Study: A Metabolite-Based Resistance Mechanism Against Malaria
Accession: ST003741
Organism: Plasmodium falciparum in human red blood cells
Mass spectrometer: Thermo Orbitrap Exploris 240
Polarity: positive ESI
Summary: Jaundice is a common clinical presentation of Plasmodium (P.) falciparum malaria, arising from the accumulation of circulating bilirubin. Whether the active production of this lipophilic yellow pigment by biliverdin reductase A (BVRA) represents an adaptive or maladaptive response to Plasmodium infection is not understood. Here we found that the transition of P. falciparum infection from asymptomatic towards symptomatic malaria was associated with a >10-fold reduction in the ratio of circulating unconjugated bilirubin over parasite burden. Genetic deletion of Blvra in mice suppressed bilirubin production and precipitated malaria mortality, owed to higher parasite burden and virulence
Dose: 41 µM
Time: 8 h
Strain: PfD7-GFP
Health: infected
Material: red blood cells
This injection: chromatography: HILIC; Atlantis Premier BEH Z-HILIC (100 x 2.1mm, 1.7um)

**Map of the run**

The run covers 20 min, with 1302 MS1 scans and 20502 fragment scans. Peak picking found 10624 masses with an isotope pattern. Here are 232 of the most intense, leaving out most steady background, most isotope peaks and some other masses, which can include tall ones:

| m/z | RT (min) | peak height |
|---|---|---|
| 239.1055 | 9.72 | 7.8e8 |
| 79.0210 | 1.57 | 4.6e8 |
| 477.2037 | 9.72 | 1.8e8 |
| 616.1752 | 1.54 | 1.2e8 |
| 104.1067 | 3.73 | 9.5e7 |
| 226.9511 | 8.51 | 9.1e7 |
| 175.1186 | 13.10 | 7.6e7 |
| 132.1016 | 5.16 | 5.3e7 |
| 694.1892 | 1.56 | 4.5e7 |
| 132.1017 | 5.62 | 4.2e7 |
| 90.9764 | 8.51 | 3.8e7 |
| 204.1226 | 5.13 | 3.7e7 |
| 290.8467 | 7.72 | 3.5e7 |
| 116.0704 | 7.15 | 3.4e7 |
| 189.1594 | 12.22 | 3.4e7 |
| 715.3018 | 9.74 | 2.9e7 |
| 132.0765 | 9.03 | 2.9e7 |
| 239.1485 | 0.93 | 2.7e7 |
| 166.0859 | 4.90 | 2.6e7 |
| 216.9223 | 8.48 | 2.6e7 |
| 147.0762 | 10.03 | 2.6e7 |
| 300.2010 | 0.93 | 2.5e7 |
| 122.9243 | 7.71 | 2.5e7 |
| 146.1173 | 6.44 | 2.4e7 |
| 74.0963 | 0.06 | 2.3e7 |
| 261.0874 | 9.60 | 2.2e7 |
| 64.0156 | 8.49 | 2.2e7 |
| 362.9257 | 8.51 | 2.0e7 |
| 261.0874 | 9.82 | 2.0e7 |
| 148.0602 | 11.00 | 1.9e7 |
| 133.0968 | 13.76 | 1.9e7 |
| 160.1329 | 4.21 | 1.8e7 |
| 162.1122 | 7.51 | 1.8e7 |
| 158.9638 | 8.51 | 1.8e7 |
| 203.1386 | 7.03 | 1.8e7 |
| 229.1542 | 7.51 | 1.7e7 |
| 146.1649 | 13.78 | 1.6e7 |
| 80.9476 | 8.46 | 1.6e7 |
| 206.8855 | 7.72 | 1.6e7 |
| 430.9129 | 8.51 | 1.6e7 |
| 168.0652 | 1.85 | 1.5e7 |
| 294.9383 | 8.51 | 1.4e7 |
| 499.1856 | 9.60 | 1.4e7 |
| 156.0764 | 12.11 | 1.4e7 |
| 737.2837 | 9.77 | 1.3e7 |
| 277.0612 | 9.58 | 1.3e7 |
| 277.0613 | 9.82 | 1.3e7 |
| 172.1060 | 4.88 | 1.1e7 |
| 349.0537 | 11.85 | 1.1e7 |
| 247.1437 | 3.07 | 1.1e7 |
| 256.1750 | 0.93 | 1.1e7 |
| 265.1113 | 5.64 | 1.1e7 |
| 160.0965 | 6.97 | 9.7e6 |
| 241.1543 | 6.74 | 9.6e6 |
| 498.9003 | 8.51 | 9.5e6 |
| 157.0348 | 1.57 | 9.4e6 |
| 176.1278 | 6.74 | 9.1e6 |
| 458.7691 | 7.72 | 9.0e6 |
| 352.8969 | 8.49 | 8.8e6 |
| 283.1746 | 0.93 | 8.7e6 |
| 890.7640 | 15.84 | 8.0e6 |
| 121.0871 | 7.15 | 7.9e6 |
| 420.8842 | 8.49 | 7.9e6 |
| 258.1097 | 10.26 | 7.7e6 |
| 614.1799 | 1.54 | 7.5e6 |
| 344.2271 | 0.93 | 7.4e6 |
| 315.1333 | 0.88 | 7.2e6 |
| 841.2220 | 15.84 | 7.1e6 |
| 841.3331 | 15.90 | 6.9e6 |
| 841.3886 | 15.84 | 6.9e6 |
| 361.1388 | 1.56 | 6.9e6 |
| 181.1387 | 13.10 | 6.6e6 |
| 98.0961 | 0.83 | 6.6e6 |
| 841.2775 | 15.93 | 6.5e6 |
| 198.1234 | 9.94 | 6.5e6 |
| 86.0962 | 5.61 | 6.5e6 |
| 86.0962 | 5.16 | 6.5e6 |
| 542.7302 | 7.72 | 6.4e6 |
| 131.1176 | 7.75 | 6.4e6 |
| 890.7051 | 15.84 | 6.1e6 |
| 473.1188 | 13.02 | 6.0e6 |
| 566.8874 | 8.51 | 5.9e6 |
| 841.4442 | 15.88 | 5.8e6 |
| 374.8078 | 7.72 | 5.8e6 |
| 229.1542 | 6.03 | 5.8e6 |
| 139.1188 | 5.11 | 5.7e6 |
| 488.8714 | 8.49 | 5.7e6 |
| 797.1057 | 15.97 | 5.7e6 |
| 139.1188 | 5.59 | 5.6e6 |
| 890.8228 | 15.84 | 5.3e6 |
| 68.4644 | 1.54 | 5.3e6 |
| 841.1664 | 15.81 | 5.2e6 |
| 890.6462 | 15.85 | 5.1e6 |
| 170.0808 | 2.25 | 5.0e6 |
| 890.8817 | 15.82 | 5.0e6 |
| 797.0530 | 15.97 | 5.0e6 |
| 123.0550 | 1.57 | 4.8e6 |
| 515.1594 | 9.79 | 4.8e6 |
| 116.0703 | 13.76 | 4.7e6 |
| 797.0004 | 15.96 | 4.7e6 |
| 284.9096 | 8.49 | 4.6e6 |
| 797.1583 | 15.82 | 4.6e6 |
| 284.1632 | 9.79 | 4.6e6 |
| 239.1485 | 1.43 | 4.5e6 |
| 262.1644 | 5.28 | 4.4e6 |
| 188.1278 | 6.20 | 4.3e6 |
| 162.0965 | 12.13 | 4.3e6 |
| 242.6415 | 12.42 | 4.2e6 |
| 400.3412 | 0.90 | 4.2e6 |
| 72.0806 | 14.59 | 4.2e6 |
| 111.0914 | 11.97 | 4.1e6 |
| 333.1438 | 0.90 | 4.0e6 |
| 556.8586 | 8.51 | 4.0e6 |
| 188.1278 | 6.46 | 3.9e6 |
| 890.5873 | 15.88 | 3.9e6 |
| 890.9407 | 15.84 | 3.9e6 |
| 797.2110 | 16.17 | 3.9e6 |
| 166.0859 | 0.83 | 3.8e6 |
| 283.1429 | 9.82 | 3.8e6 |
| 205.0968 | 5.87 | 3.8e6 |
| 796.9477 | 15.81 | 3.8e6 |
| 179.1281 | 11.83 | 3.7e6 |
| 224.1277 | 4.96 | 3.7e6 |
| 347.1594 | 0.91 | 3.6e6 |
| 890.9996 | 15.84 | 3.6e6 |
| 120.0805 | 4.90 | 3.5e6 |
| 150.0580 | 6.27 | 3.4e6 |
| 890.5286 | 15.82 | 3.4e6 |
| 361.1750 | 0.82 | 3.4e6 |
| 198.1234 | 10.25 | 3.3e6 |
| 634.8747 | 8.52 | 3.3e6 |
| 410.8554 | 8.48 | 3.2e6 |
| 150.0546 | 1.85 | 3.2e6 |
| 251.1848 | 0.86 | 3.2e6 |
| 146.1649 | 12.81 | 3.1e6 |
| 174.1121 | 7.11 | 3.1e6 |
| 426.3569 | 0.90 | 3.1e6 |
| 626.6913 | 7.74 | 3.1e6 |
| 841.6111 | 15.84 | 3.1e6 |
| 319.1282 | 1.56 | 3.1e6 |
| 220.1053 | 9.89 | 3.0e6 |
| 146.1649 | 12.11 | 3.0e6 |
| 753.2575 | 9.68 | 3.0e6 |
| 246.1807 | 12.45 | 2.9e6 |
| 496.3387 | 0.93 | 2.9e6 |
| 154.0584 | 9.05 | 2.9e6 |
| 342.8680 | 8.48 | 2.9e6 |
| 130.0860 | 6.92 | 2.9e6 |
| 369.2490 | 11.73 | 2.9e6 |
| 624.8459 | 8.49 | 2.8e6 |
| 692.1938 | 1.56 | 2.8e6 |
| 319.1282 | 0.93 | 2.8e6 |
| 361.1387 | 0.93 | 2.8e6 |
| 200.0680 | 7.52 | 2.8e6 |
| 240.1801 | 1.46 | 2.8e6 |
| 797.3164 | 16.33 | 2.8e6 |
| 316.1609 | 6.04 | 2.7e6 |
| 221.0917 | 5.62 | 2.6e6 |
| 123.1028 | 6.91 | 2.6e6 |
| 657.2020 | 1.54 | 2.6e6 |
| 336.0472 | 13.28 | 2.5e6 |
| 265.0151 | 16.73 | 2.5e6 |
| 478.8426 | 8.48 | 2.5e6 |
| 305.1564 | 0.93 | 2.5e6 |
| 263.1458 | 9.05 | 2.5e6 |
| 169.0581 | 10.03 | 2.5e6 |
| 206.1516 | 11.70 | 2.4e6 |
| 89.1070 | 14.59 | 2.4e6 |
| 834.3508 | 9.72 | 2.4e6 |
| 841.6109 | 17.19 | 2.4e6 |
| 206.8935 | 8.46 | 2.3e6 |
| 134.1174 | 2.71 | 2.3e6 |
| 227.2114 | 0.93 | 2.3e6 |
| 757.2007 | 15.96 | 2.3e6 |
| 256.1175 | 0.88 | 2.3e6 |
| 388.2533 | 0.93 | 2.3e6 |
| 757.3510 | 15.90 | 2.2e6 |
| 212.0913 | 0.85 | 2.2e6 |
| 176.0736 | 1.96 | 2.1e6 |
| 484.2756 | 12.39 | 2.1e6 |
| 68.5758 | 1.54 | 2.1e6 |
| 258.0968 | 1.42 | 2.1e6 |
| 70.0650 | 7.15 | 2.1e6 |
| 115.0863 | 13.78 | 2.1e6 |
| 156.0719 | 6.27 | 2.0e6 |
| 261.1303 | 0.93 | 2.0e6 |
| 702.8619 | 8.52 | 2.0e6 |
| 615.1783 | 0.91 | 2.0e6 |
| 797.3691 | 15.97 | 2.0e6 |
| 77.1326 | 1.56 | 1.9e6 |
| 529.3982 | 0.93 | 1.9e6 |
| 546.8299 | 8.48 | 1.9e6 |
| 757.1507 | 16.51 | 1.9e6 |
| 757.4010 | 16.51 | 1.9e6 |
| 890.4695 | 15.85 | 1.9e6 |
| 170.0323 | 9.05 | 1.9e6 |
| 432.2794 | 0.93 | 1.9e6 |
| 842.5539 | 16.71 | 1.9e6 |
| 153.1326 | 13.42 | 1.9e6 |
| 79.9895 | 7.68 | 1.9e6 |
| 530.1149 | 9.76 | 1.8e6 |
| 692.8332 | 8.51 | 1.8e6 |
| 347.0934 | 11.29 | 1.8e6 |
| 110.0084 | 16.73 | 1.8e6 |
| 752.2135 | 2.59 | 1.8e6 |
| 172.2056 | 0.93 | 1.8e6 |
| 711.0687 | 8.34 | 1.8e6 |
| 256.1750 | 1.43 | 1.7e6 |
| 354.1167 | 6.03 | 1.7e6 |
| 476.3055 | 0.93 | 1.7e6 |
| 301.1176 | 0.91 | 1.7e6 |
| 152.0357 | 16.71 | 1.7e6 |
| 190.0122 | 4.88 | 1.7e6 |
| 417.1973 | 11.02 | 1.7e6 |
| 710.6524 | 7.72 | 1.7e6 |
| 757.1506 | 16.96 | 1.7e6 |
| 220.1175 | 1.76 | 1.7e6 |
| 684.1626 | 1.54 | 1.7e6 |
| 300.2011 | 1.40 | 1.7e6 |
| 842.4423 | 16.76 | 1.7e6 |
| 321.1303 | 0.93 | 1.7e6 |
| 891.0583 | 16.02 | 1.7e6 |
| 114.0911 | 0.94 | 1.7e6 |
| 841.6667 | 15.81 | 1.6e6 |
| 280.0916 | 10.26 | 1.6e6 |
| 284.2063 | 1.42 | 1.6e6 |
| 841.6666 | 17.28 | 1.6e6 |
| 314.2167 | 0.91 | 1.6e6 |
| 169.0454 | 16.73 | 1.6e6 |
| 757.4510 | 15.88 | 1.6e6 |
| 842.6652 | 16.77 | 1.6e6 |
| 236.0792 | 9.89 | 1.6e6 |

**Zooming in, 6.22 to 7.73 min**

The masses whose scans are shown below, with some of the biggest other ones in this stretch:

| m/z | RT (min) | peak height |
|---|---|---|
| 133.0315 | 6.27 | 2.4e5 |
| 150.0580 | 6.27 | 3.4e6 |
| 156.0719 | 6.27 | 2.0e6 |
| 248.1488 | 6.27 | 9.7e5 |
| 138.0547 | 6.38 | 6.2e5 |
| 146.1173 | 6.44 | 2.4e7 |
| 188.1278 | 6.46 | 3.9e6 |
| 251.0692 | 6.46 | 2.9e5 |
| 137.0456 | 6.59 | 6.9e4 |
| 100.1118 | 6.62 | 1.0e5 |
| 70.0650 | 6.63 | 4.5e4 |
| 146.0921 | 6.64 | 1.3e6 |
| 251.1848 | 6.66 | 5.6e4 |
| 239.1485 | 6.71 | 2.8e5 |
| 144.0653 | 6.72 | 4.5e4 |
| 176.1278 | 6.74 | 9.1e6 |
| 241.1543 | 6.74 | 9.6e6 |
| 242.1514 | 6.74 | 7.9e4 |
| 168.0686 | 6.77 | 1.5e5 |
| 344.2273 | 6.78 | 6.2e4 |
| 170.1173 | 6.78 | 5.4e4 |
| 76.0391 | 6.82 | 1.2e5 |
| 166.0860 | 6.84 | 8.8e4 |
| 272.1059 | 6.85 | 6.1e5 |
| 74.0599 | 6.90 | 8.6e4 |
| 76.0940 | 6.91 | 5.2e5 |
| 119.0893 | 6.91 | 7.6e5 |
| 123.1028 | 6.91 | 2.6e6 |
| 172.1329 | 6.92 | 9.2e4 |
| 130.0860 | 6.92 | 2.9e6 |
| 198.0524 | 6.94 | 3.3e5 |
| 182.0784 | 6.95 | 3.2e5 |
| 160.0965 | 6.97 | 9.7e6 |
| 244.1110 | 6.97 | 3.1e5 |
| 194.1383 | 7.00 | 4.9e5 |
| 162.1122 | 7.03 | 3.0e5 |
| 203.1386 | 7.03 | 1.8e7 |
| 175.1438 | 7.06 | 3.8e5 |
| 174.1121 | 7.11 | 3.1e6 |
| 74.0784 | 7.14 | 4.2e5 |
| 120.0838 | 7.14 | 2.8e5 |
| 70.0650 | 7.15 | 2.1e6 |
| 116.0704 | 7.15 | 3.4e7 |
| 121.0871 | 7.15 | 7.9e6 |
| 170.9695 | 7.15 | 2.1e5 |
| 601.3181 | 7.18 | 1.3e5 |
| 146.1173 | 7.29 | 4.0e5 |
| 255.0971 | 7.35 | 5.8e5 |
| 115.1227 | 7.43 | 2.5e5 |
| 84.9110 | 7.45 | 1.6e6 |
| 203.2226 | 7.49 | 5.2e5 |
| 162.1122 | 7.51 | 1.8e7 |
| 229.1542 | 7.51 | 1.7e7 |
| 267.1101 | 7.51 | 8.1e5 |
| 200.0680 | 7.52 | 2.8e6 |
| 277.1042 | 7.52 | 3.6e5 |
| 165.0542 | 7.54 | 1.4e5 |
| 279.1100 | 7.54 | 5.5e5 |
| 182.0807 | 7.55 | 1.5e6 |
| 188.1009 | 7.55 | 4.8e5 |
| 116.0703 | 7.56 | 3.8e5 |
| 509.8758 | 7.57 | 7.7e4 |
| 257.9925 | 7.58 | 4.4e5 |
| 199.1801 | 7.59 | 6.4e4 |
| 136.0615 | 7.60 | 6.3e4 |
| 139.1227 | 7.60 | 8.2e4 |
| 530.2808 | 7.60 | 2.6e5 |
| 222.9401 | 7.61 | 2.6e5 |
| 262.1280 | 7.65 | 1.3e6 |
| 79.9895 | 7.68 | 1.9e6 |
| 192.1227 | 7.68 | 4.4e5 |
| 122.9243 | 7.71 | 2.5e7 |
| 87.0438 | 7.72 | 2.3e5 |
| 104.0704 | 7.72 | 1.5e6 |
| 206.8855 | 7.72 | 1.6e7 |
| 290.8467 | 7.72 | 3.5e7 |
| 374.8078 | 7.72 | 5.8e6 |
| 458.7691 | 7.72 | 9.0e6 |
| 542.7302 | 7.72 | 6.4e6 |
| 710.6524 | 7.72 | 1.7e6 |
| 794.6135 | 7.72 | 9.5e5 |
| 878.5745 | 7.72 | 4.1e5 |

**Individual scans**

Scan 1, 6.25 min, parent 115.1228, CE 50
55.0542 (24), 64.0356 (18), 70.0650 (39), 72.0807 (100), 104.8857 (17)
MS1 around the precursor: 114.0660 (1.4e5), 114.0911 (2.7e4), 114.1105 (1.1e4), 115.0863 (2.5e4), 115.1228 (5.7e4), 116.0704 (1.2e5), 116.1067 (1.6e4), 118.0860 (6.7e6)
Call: Likely formula C6H14N2 ([M+H]+, ion C6H15N2+).
Structure candidates for C6H14N2 [M+H]+, most likely first: 1-ethylpiperazine, CCN1CCNCC1 (10%); other (90%)
Peak assignments: 55.0542 C4H7+; 70.0650 C4H8N+; 72.0807 C4H10N+

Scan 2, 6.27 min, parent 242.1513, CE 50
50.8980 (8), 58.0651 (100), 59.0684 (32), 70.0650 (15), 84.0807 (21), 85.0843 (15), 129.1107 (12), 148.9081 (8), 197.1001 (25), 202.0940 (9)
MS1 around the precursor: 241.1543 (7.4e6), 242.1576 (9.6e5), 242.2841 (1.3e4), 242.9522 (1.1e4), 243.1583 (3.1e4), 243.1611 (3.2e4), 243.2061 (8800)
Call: By mass alone: 84.0807 C5H10N+, 70.0650 C4H8N+, 58.0651 C3H8N+. Often a marker: 84.0807 (lysine or pipecolate immonium); isomers are possible. The spectrum may be mixed.

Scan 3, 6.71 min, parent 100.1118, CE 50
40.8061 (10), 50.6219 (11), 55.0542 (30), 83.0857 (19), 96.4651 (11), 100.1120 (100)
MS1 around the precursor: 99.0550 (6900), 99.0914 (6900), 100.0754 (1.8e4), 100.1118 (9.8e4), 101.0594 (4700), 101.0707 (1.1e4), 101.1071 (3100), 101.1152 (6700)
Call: Ion formula C6H14N+; adduct and structure open.
Peak assignments: 55.0542 C4H7+; 83.0857 C6H11+; 100.1120 precursor

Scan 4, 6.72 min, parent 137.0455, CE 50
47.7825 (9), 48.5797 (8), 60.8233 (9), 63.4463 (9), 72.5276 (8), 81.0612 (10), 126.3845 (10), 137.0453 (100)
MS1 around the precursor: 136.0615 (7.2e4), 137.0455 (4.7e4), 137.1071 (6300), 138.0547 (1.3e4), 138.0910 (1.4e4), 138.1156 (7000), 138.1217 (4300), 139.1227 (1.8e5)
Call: Ion formula C5H5N4O+; adduct and structure open. A better scan would help confirm this.

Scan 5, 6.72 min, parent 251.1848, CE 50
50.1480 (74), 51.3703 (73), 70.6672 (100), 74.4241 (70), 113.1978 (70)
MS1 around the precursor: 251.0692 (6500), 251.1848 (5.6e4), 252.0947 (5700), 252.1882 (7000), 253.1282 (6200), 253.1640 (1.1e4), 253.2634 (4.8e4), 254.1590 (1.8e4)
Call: Ion formula probably C12H27O5+. A better scan would help confirm this. Some main peaks are unassigned, so the spectrum may be mixed.

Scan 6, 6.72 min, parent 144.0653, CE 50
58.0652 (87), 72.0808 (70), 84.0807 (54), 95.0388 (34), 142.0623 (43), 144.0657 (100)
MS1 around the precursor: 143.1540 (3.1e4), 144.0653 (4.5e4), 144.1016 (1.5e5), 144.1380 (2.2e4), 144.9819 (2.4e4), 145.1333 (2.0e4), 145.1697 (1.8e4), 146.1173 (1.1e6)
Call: Tentatively Trimethadione, CN1C(=O)OC(C)(C)C1=O (C6H9NO3, [M+H]+). The spectrum may be mixed.
Structure candidates for C6H9NO3 [M+H]+, most likely first: Trimethadione, CN1C(=O)OC(C)(C)C1=O (65%); 3-amino-3,4-dimethyloxolane-2,5-dione, CC1C(=O)OC(=O)C1(C)N (4%); 3-ethyl-2-oxo-1,3-oxazolidine-5-carbaldehyde, CCN1CC(C=O)OC1=O (3%); other (28%)
Peak assignments: 58.0652 C3H8N+; 72.0808 C4H10N+

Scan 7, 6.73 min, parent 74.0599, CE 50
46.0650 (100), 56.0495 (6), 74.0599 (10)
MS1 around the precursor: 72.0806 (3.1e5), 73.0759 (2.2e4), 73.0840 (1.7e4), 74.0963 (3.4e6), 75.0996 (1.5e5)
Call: Tentatively Dimethylformamide, CN(C)C=O (C3H7NO, [M+H]+). The spectrum may be mixed.
Structure candidates for C3H7NO [M+H]+, most likely first: Dimethylformamide, CN(C)C=O (53%); N-Methylacetamide, CNC(C)=O (13%); Aminoacetone, CC(=O)CN (4%); Propanamide, CCC(N)=O (3%); other (27%)
Peak assignments: 46.0650 C2H8N+; 56.0495 C3H6N+; 74.0599 precursor

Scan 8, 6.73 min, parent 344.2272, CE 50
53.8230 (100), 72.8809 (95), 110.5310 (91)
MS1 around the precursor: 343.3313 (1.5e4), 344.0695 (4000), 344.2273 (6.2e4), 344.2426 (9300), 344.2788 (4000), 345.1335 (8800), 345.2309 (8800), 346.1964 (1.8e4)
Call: Ion formula probably C14H34NO8+. A better scan would help confirm this. Some main peaks are unassigned, so the spectrum may be mixed.

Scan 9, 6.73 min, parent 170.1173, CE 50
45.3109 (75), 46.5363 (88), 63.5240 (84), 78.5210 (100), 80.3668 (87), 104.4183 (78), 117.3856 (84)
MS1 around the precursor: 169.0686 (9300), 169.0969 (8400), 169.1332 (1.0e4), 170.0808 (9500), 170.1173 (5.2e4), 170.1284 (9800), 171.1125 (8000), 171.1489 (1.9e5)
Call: Ion formula C9H16NO2+; adduct and structure open. A better scan would help confirm this. Some main peaks are unassigned, so the spectrum may be mixed.

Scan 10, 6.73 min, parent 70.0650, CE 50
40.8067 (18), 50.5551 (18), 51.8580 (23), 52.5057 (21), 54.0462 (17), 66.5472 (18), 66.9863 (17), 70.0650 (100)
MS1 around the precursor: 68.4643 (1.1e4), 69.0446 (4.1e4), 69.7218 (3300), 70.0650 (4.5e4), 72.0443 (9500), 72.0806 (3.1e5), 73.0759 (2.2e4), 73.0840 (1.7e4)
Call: Ion formula C4H8N+; adduct and structure open. May be an in-source fragment.

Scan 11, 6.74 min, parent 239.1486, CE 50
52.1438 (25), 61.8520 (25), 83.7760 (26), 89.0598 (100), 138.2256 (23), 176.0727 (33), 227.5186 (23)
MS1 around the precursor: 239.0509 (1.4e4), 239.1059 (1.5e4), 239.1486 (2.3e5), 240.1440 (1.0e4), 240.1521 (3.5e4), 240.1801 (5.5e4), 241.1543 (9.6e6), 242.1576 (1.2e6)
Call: Ion formula C10H23O6+; adduct and structure open. A better scan would help confirm this. Some main peaks are unassigned, so the spectrum may be mixed.

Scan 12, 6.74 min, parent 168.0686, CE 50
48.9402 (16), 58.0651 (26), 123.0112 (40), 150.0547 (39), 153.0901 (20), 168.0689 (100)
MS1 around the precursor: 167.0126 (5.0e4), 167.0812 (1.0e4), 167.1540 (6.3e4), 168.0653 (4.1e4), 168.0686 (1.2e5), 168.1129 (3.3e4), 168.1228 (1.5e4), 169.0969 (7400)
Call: Ion formula probably C5H14NO3S+.

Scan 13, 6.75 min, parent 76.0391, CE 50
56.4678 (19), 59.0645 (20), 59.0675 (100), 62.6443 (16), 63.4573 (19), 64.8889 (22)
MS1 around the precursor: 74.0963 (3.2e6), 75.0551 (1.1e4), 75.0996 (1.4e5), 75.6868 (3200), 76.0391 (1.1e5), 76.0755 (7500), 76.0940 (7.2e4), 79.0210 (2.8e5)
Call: Ion formula probably C2H6NO2+. Some main peaks are unassigned, so the spectrum may be mixed.

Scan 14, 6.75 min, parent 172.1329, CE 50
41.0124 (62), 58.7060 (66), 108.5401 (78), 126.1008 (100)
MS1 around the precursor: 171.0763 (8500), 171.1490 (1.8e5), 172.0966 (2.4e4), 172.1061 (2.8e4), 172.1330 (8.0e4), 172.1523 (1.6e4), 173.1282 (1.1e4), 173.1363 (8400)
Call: Ion formula C9H18NO2+; adduct and structure open. A better scan would help confirm this. Some main peaks are unassigned, so the spectrum may be mixed.

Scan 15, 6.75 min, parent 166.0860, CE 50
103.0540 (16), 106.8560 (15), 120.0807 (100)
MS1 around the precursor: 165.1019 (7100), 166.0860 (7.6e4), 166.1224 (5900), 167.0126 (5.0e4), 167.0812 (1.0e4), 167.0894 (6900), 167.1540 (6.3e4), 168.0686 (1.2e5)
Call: Likely formula C9H11NO2 ([M+H]+, ion C9H12NO2+).
Structure candidates for C9H11NO2 [M+H]+, most likely first: Phenylalanine, NC(Cc1ccccc1)C(=O)O (37%); other (63%)
Peak assignments: 103.0540 C8H7+; 120.0807 C8H10N+

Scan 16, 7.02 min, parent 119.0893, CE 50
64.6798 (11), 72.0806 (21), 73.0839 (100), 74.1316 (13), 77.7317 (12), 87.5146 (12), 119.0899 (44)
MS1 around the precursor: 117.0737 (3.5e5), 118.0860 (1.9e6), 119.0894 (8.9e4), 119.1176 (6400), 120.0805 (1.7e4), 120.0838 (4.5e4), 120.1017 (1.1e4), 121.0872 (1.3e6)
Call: Ion formula C5H12NO2+; adduct and structure open. The selected precursor is its M+1 isotope peak.

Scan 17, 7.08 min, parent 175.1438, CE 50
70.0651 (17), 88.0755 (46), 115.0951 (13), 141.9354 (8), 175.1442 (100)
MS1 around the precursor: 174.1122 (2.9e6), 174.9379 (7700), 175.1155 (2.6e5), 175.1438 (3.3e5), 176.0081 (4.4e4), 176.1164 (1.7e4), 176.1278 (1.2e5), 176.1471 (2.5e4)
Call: Ion formula C8H19N2O2+; adduct and structure open.
Peak assignments: 70.0651 C4H8N+; 88.0755 C4H10NO+; 175.1442 precursor

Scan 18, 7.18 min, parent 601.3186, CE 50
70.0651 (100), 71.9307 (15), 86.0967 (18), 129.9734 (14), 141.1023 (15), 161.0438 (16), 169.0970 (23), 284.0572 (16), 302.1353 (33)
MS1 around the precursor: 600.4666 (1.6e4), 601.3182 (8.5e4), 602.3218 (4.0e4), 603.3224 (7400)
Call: Ion formula C26H45N6O10+; adduct and structure open.
Peak assignments: 70.0651 C4H8N+; 86.0967 C5H12N+; 141.1023 C7H13N2O+; 161.0438 C6H9O5+; 169.0970 C8H13N2O2+

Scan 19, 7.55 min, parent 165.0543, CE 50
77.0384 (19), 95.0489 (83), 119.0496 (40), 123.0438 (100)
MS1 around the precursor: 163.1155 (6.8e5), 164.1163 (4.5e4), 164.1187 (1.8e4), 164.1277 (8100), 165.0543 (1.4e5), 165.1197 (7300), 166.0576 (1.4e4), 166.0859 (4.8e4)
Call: Ion formula C9H9O3+; adduct and structure open.
Peak assignments: 77.0384 C6H5+; 95.0489 C6H7O+; 119.0496 C8H7O+; 123.0438 C7H7O2+

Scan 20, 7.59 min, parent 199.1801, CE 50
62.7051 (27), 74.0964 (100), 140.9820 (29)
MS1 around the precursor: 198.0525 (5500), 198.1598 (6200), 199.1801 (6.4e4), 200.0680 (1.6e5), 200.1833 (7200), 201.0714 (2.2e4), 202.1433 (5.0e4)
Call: Likely formula C11H22N2O ([M+H]+, ion C11H23N2O+). A better scan would help confirm this.
Structure candidates for C11H22N2O [M+H]+, most likely first: 3-cyclohexyl-1,1-diethylurea, CCN(CC)C(=O)NC1CCCCC1 (23%); other (77%)
Peak assignments: 74.0964 C4H12N+

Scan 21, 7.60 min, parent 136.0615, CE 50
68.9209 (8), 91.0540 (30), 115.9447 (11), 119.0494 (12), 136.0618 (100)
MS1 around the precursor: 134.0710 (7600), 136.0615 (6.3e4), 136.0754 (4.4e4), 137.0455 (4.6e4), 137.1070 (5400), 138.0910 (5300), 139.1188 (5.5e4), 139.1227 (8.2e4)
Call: Ion formula probably C5H6N5+.

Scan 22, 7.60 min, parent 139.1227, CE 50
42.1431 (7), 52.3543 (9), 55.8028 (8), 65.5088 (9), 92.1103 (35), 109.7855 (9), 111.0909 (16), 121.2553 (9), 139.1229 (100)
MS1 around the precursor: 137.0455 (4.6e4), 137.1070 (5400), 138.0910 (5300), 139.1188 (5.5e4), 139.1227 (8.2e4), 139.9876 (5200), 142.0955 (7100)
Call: Ion formula C8H15N2+; adduct and structure open. A better scan would help confirm this.

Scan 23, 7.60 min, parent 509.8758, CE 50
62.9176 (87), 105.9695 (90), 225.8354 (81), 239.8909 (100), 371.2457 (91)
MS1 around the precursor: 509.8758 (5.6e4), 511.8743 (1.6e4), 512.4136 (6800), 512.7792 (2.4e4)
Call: Likely inorganic or metal-containing ion.

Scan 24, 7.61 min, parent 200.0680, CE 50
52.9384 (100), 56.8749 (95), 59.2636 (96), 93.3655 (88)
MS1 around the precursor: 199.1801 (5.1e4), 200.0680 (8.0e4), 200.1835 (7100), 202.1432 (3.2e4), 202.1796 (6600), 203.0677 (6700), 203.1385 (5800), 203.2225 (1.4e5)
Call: Ion formula C7H15KNO3+; adduct and structure open. This ion alone may not settle the call. Some main peaks are unassigned, so the spectrum may be mixed.

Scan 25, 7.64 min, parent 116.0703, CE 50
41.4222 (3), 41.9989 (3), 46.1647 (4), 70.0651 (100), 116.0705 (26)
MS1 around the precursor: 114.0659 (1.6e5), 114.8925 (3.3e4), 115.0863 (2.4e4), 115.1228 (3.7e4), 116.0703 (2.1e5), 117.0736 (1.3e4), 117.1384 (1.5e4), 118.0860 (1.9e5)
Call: Likely formula C5H9NO2 ([M+H]+, ion C5H10NO2+). A better scan would help confirm this.
Structure candidates for C5H9NO2 [M+H]+, most likely first: Proline, O=C(O)C1CCCN1 (33%); other (67%)
Peak assignments: 70.0651 C4H8N+; 116.0705 precursor

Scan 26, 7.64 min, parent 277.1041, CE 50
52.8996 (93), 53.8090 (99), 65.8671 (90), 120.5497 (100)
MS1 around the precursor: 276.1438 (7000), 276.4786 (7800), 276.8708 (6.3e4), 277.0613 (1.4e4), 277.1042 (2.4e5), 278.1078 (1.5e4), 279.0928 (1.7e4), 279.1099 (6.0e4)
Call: Ion formula probably C10H22KO6+. This ion alone may not settle the call. Some main peaks are unassigned, so the spectrum may be mixed.

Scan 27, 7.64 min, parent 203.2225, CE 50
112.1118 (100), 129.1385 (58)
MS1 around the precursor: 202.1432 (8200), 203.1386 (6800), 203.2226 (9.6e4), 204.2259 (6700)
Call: Ion formula C10H27N4+; adduct and structure open. Some main peaks are unassigned, so the spectrum may be mixed.

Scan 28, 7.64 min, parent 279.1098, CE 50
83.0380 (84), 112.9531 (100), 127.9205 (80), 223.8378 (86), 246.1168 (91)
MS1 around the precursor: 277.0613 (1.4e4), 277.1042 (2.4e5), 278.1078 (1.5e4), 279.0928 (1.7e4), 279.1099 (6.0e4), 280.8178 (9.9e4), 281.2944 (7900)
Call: Ion formula probably C12H20KN2O3+. This ion alone may not settle the call. Some main peaks are unassigned, so the spectrum may be mixed.

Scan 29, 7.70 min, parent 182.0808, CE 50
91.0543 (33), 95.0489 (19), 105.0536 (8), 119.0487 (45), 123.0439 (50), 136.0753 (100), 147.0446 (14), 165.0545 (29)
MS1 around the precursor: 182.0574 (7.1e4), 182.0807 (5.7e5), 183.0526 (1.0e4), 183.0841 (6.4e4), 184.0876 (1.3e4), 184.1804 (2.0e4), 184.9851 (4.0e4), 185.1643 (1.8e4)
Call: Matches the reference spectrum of Tyrosine. Formula C9H11NO3, ion [M+H]+, structure NC(Cc1ccc(O)cc1)C(=O)O.
Peak assignments: 91.0543 C7H7+; 95.0489 C6H7O+; 119.0487 C8H7O+; 123.0439 C7H7O2+; 136.0753 C8H10NO+; 147.0446 C9H7O2+; 165.0545 C9H9O3+

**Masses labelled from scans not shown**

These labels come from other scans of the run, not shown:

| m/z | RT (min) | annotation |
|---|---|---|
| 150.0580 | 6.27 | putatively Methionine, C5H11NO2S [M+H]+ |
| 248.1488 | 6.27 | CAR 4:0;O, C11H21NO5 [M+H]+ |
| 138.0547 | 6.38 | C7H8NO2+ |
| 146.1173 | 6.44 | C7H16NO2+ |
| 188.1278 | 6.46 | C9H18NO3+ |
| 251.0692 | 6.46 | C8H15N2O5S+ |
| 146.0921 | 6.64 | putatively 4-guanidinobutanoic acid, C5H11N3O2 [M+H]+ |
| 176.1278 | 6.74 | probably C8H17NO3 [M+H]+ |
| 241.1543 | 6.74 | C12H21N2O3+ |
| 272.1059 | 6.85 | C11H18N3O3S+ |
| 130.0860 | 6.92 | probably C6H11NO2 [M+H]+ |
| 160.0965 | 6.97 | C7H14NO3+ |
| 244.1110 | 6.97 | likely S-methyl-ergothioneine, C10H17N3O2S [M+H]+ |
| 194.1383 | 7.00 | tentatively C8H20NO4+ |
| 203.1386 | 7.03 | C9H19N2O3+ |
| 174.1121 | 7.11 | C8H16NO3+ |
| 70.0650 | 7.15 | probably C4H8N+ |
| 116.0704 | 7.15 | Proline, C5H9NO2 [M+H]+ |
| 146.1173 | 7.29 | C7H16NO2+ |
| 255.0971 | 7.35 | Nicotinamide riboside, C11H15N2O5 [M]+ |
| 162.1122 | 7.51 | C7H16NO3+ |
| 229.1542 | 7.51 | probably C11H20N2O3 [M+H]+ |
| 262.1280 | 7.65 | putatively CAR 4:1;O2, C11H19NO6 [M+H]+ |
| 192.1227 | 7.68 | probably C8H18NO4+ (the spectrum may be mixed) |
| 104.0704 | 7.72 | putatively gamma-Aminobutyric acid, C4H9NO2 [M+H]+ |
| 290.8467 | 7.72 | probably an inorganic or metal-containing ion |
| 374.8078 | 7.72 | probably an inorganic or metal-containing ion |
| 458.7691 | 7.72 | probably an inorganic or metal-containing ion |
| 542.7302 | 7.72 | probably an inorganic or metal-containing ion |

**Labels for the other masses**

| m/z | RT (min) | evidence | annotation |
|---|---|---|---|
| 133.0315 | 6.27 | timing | probably [M+H-NH3]+ of the molecule that gives 150.0580 (putatively Methionine) |
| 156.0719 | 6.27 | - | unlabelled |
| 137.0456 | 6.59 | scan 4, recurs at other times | probably C5H5N4O+ (perhaps background, or a peak's tail) |
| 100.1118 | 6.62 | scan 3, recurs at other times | C6H14N+ (perhaps background, or a peak's tail) |
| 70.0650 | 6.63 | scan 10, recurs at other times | probably C4H8N+ (perhaps background, or a peak's tail) |
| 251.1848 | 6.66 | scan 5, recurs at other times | tentatively C12H27O5+ (the spectrum may be mixed) (perhaps background, or a peak's tail) |
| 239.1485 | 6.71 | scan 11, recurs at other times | probably C10H23O6+ (the spectrum may be mixed) (perhaps background, or a peak's tail) |
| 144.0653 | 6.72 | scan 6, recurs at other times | tentatively Trimethadione, C6H9NO3 [M+H]+ (the spectrum may be mixed) (perhaps background, or a peak's tail) |
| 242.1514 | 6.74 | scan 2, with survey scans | probably an isotope peak of 241.1543 |
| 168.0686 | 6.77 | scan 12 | tentatively C5H14NO3S+ |
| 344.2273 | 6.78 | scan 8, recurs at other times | tentatively C14H34NO8+ (the spectrum may be mixed) (perhaps background, or a peak's tail) |
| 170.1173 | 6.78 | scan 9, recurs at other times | probably C9H16NO2+ (the spectrum may be mixed) (perhaps background, or a peak's tail) |
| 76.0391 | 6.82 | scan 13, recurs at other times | tentatively C2H6NO2+ (the spectrum may be mixed) (perhaps background, or a peak's tail) |
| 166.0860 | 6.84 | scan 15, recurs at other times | probably C9H11NO2 [M+H]+ (perhaps background, or a peak's tail) |
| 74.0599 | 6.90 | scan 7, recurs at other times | tentatively Dimethylformamide, C3H7NO [M+H]+ (the spectrum may be mixed), usually a lab contaminant (perhaps background, or a peak's tail) |
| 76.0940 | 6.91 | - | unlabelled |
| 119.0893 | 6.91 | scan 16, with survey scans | probably an isotope peak of 118.0860 |
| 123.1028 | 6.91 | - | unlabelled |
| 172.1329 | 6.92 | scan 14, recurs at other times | probably C9H18NO2+ (the spectrum may be mixed) (perhaps background, or a peak's tail) |
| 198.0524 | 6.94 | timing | probably [M+K]+ of the molecule that gives 160.0965 (C7H13NO3) |
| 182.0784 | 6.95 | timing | probably [M+Na]+ of the molecule that gives 160.0965 (C7H13NO3) |
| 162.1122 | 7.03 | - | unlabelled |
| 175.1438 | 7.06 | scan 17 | C8H19N2O2+ |
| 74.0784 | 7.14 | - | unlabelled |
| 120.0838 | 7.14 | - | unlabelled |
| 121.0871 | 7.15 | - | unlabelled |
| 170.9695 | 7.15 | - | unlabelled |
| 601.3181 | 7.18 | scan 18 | C26H45N6O10+ |
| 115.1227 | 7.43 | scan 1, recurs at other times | probably C6H14N2 [M+H]+ (perhaps background, or a peak's tail) |
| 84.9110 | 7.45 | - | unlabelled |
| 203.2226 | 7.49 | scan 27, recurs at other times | probably C10H27N4+ (the spectrum may be mixed) (perhaps background, or a peak's tail) |
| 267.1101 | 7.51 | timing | probably [M+K]+ of the molecule that gives 229.1542 (C11H20N2O3) |
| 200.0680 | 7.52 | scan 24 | probably C7H15KNO3+ (the spectrum may be mixed) |
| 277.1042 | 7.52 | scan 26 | tentatively C10H22KO6+ (the spectrum may be mixed) |
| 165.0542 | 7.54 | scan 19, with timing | probably [M+H-NH3]+ of the molecule that gives 182.0807 (putatively Tyrosine) |
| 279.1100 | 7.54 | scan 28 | tentatively C12H20KN2O3+ (the spectrum may be mixed) |
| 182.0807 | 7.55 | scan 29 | putatively Tyrosine, C9H11NO3 [M+H]+ |
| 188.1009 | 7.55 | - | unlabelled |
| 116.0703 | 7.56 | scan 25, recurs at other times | probably C5H9NO2 [M+H]+ (perhaps background, or a peak's tail) |
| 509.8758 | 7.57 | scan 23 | probably an inorganic or metal-containing ion |
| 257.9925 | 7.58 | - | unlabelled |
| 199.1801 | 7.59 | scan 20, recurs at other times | probably C11H22N2O [M+H]+ (perhaps background, or a peak's tail) |
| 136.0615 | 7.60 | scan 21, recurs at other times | tentatively C5H6N5+ (perhaps background, or a peak's tail) |
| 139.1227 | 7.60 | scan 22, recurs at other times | probably C8H15N2+ (perhaps background, or a peak's tail) |
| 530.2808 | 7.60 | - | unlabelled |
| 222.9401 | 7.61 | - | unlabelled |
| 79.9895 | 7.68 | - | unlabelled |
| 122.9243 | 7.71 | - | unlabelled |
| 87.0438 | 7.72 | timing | probably [M+H-NH3]+ of the molecule that gives 104.0704 (putatively gamma-Aminobutyric acid) |
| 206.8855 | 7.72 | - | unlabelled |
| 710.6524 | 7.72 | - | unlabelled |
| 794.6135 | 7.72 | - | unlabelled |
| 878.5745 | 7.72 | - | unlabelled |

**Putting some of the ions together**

- At 6.27 min, 2 masses probably come from one molecule, putatively Methionine (C5H11NO2S): 150.0580 [M+H]+ and 133.0315 [M+H-NH3]+.
- At 6.97 min, 3 masses probably come from one molecule, C7H13NO3: 160.0965 [M+H]+, 182.0784 [M+Na]+ and 198.0524 [M+K]+.
- At 7.51 min, 2 masses probably come from one molecule, C11H20N2O3: 229.1542 [M+H]+ and 267.1101 [M+K]+.
- At 7.55 min, 2 masses probably come from one molecule, putatively Tyrosine (C9H11NO3): 182.0807 [M+H]+ and 165.0542 [M+H-NH3]+.
- At 7.72 min, 2 masses probably come from one molecule, putatively gamma-Aminobutyric acid (C4H9NO2): 104.0704 [M+H]+ and 87.0438 [M+H-NH3]+.